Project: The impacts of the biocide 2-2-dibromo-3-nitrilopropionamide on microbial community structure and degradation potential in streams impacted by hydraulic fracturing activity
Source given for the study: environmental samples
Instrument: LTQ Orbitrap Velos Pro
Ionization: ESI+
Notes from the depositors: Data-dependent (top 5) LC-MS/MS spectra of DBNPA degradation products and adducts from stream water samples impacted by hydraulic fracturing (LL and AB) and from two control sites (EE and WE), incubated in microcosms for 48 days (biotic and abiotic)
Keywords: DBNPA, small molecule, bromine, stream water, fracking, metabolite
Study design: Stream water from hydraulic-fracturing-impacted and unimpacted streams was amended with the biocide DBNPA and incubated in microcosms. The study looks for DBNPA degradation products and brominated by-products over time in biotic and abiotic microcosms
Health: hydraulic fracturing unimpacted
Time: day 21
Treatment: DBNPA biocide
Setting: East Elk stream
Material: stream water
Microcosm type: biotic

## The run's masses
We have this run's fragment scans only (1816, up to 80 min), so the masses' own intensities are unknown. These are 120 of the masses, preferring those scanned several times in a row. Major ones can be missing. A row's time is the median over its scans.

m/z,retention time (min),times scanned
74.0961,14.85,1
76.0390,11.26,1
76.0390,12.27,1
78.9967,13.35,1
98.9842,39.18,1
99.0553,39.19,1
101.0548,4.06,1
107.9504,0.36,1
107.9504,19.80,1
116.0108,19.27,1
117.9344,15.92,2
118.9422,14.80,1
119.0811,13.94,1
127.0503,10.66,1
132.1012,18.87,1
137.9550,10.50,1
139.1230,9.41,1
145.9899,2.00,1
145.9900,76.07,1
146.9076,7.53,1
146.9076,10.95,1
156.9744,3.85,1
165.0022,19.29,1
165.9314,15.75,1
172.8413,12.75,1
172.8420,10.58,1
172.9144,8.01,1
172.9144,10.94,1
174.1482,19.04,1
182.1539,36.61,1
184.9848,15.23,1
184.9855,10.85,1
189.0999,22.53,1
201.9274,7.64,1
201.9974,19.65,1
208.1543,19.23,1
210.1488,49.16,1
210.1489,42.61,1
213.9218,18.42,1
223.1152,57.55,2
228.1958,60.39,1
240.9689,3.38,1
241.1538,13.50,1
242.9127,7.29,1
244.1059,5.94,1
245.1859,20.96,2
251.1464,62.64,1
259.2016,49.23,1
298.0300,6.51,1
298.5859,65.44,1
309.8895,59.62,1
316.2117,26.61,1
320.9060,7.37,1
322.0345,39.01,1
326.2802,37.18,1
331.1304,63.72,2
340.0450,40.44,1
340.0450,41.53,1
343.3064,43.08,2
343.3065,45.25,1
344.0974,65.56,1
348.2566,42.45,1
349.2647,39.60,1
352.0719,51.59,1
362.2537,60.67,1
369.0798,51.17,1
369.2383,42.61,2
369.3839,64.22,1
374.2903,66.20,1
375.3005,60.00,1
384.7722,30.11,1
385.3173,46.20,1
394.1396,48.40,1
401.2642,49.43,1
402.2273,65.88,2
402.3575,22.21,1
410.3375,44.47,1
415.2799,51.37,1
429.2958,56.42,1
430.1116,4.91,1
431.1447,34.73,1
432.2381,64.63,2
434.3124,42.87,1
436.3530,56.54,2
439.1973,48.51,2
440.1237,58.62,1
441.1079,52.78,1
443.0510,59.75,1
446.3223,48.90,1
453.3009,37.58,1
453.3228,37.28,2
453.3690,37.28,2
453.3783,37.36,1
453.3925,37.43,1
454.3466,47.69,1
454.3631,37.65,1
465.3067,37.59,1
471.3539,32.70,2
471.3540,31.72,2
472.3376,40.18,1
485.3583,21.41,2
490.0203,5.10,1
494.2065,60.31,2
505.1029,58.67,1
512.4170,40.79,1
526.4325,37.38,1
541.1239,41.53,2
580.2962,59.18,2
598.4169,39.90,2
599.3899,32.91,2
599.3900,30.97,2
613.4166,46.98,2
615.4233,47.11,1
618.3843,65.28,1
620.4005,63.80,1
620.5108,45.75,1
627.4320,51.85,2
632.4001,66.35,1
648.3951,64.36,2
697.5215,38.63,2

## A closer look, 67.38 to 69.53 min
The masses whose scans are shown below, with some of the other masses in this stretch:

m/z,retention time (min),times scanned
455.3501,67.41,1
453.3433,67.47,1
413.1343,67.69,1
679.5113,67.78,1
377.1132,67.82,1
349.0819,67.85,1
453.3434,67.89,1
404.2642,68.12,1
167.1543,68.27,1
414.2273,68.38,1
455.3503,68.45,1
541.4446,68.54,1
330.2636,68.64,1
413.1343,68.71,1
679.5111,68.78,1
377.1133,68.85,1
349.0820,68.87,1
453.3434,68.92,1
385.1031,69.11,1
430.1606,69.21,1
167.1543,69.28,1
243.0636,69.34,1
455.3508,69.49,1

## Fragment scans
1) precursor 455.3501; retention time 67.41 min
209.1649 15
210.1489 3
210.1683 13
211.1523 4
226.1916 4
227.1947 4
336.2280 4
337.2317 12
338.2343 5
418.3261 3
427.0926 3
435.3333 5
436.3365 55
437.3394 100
Ion formula probably C24H45N4O4+. What was isolated is the M+2 isotope of that ion.

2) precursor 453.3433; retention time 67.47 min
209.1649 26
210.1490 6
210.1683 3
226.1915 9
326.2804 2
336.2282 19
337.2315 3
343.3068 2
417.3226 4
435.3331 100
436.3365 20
Tentatively O=C1CCCCC(=O)NCCCCCCNC(=O)CCCCC(=O)NCCCCCCN1 or a related isomer (C24H44N4O4, [M+H]+). Confidence 0.52. Likely class: Lactams.
Peak assignments:
  209.1649 = C12H21N2O+
  210.1490 = C12H20NO2+
  226.1915 = C12H24N3O+
  336.2282 = C18H30N3O3+ (C6H15NO lost)
  417.3226 = C24H41N4O2+ (2 H2O lost)
  435.3331 = C24H43N4O3+ (H2O lost)
Ranked candidates for C24H44N4O4 [M+H]+:
  O=C1CCCCC(=O)NCCCCCCNC(=O)CCCCC(=O)NCCCCCCN1, p=38%
  O=C1CCCCCNC(=O)CCCCCNC(=O)CCCCCNC(=O)CCCCCN1, p=8%
  not listed, p=54%

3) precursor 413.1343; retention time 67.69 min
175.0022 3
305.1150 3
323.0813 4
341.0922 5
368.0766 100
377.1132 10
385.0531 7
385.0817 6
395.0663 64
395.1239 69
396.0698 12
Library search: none. No formula scored well. Mass differences fit H2O to 395.1239, 2 H2O to 377.1132, C2H7N to 368.0766.

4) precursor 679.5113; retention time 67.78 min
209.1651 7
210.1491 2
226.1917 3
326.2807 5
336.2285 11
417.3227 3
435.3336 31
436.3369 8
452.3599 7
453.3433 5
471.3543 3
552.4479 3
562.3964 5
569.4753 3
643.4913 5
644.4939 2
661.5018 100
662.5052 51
Likely formula C36H66N6O6 ([M+H]+, ion C36H67N6O6+). Confidence 0.74.
Peak assignments:
  209.1651 = C12H21N2O+
  326.2807 = C18H36N3O2+
  336.2285 = C18H30N3O3+
  435.3336 = C24H43N4O3+
  452.3599 = C24H46N5O3+
  453.3433 = C24H45N4O4+
  562.3964 = C30H52N5O5+ (C6H15NO lost)
  643.4913 = C36H63N6O4+ (2 H2O lost)
  661.5018 = C36H65N6O5+ (H2O lost)
  662.5052 = C36H66N6O5+•
Ranked candidates for C36H66N6O6 [M+H]+:
  O=C1CCCCC(=O)NCCCCCCNC(=O)CCCCC(=O)NCCCCCCNC(=O)CCCCC(=O)NCCCCCCN1, p=16%
  not listed, p=84%

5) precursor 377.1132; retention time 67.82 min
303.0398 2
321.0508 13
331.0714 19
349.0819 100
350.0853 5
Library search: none. Ranked ion formulas (unconfirmed): C21H17N2O5+, score 0.42. Mass differences fit C2H4 to 349.0819, C2H6O to 331.0714, C4H8 to 321.0508.

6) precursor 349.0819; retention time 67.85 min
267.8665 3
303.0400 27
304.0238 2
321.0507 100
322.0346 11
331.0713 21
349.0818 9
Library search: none. Ranked ion formulas (unconfirmed): C19H13N2O5+, score 0.71. If right, neutral C19H12N2O5, [M+H]+. Under C19H13N2O5+: assigned ions: 331.0713 C19H11N2O4+, 321.0507 C17H9N2O5+. Mass differences fit H2O to 331.0713, C2H4 to 321.0507, C2H6O to 303.0400.

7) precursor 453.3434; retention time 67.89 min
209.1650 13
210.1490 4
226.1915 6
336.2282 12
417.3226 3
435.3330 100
Tentatively O=C1CCCCC(=O)NCCCCCCNC(=O)CCCCC(=O)NCCCCCCN1 or a related isomer (C24H44N4O4, [M+H]+). Confidence 0.52. Likely class: Lactams.
Peak assignments:
  209.1650 = C12H21N2O+
  226.1915 = C12H24N3O+
  336.2282 = C18H30N3O3+ (C6H15NO lost)
  435.3330 = C24H43N4O3+ (H2O lost)
Ranked candidates for C24H44N4O4 [M+H]+:
  O=C1CCCCC(=O)NCCCCCCNC(=O)CCCCC(=O)NCCCCCCN1, p=38%
  O=C1CCCCCNC(=O)CCCCCNC(=O)CCCCCNC(=O)CCCCCN1, p=8%
  not listed, p=54%

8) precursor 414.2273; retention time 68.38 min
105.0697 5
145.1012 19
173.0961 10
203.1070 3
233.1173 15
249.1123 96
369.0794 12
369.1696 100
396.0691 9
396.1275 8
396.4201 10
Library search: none. Ranked ion formulas (unconfirmed): C24H32NO5+, score 0.58. Under C24H32NO5+: assigned product ions: 369.1696 C22H25O5+, 249.1123 C14H17O4+, 233.1173 C14H17O3+, 173.0961 C12H13O+, 145.1012 C11H13+, 105.0697 C8H9+. Mass differences fit C2H7N to 369.1696.

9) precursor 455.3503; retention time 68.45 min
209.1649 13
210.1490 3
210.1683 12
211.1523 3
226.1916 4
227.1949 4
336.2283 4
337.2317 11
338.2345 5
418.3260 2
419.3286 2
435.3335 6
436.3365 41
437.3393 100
Ion formula probably C24H45N4O4+. What was isolated is the M+2 isotope of that ion.

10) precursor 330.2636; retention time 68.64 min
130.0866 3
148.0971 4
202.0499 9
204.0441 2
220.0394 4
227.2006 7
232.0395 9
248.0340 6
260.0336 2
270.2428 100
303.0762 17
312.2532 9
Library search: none. Ranked ion formulas (unconfirmed): C18H36NO4+, score 0.86. If right, neutral C18H35NO4, [M+H]+. Under C18H36NO4+: fragment formulas: 312.2532 C18H34NO3+, 270.2428 C16H32NO2+, 227.2006 C14H27O2+. Mass differences fit C2H4O2 to 270.2428.

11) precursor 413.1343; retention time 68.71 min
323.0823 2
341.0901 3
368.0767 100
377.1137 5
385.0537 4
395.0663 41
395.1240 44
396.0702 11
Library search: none. No formula scored well. Mass differences fit H2O to 395.1240, C2H7N to 368.0767.

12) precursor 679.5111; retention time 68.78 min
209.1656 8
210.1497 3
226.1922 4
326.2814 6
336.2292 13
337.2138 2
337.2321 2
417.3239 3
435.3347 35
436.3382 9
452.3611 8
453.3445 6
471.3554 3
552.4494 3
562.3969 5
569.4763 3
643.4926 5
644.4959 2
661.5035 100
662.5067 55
Likely formula C36H66N6O6 ([M+H]+, ion C36H67N6O6+). Confidence 0.74.
Peak assignments:
  209.1656 = C12H21N2O+
  326.2814 = C18H36N3O2+
  336.2292 = C18H30N3O3+
  435.3347 = C24H43N4O3+
  452.3611 = C24H46N5O3+
  453.3445 = C24H45N4O4+
  562.3969 = C30H52N5O5+ (C6H15NO lost)
  643.4926 = C36H63N6O4+ (2 H2O lost)
  661.5035 = C36H65N6O5+ (H2O lost)
  662.5067 = C36H66N6O5+•
Ranked candidates for C36H66N6O6 [M+H]+:
  O=C1CCCCC(=O)NCCCCCCNC(=O)CCCCC(=O)NCCCCCCNC(=O)CCCCC(=O)NCCCCCCN1, p=16%
  not listed, p=84%

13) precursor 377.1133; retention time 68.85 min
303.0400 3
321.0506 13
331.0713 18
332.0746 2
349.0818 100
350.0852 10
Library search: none. Ranked ion formulas (unconfirmed): C21H17N2O5+, score 0.34; C19H22O6P+, score 0.16. Mass differences fit C2H4 to 349.0818, C2H6O to 331.0713, C4H8 to 321.0506.

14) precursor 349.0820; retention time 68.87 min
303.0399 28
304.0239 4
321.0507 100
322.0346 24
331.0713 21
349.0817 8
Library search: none. Ranked ion formulas (unconfirmed): C19H13N2O5+, score 0.67. If right, neutral C19H12N2O5, [M+H]+. Under C19H13N2O5+: peaks explained: 331.0713 C19H11N2O4+, 321.0507 C17H9N2O5+. Mass differences fit H2O to 331.0713, C2H4 to 321.0507, C2H6O to 303.0399.

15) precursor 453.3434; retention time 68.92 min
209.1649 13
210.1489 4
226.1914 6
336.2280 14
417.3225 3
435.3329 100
Tentatively O=C1CCCCC(=O)NCCCCCCNC(=O)CCCCC(=O)NCCCCCCN1 or a related isomer (C24H44N4O4, [M+H]+). Confidence 0.52. Likely class: Lactams.
Peak assignments:
  209.1649 = C12H21N2O+
  226.1914 = C12H24N3O+
  336.2280 = C18H30N3O3+ (C6H15NO lost)
  435.3329 = C24H43N4O3+ (H2O lost)
Ranked candidates for C24H44N4O4 [M+H]+:
  O=C1CCCCC(=O)NCCCCCCNC(=O)CCCCC(=O)NCCCCCCN1, p=38%
  O=C1CCCCCNC(=O)CCCCCNC(=O)CCCCCNC(=O)CCCCCN1, p=8%
  not listed, p=54%

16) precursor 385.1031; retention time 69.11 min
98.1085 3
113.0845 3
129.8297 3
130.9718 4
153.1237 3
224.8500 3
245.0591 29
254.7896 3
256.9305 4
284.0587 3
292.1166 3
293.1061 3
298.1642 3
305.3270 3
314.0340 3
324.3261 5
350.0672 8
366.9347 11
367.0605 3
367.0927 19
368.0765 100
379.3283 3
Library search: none. Ranked ion formulas (unconfirmed): C19H17N2O7+, score 0.68; C14H22N2NaO7S+, score 0.17; C17H19ClN4NaO3+, score 0.09. If right, neutral C19H16N2O7, [M+H]+. Under C19H17N2O7+: assigned ions: 368.0765 C19H14NO7+, 367.0927 C19H15N2O6+, 350.0672 C19H12NO6+, 245.0591 C17H9O2+. Mass differences fit NH3 to 368.0765, H2O to 367.0927.

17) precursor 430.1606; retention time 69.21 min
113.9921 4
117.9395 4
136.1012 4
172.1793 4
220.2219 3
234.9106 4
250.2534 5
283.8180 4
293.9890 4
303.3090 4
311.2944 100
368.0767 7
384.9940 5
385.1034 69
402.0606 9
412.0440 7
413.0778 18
Ion formula probably C21H24N3O7+. Some main peaks are unassigned, so the spectrum may be mixed.

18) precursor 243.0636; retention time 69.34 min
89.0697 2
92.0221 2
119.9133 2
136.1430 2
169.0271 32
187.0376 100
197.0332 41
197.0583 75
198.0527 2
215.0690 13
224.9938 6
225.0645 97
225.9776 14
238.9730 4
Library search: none. No formula scored well. Mass differences fit CO to 215.0690, CH2O2 to 197.0583.

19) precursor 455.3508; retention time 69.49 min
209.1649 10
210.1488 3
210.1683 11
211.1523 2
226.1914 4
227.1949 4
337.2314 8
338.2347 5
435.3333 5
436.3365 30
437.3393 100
Ion formula probably C24H45N4O4+. What was isolated is the M+2 isotope of that ion.

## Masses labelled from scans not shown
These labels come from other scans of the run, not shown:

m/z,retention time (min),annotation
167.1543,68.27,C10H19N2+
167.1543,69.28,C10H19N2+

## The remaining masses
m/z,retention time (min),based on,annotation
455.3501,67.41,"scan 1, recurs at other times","perhaps an isotope peak of C24H45N4O4+ (perhaps background, or a peak's tail)"
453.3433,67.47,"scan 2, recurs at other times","tentatively O=C1CCCCC(=O)NCCCCCCNC(=O)CCCCC(=O)NCCCCCCN1 or an isomer, C24H44N4O4 [M+H]+, usually a lab contaminant (perhaps background, or a peak's tail)"
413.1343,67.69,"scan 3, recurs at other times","not assigned (perhaps background, or a peak's tail)"
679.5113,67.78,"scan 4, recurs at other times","probably C36H66N6O6 [M+H]+ (perhaps background, or a peak's tail)"
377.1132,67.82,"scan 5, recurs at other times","not assigned (perhaps background, or a peak's tail)"
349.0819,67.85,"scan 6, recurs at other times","not assigned (perhaps background, or a peak's tail)"
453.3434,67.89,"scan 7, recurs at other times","tentatively O=C1CCCCC(=O)NCCCCCCNC(=O)CCCCC(=O)NCCCCCCN1 or an isomer, C24H44N4O4 [M+H]+, usually a lab contaminant (perhaps background, or a peak's tail)"
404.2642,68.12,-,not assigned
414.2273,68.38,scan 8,not assigned
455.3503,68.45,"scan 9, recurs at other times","perhaps an isotope peak of C24H45N4O4+ (perhaps background, or a peak's tail)"
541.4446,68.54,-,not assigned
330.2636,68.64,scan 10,not assigned
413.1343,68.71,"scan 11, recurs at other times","not assigned (perhaps background, or a peak's tail)"
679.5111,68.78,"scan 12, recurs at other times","probably C36H66N6O6 [M+H]+ (perhaps background, or a peak's tail)"
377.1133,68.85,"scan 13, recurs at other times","not assigned (perhaps background, or a peak's tail)"
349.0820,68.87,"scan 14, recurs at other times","not assigned (perhaps background, or a peak's tail)"
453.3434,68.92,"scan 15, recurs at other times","tentatively O=C1CCCCC(=O)NCCCCCCNC(=O)CCCCC(=O)NCCCCCCN1 or an isomer, C24H44N4O4 [M+H]+, usually a lab contaminant (perhaps background, or a peak's tail)"
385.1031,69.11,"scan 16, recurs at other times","not assigned (perhaps background, or a peak's tail)"
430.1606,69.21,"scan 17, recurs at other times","tentatively C21H24N3O7+ (the spectrum may be mixed) (perhaps background, or a peak's tail)"
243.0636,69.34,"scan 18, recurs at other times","not assigned (perhaps background, or a peak's tail)"
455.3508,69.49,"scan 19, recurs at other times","perhaps an isotope peak of C24H45N4O4+ (perhaps background, or a peak's tail)"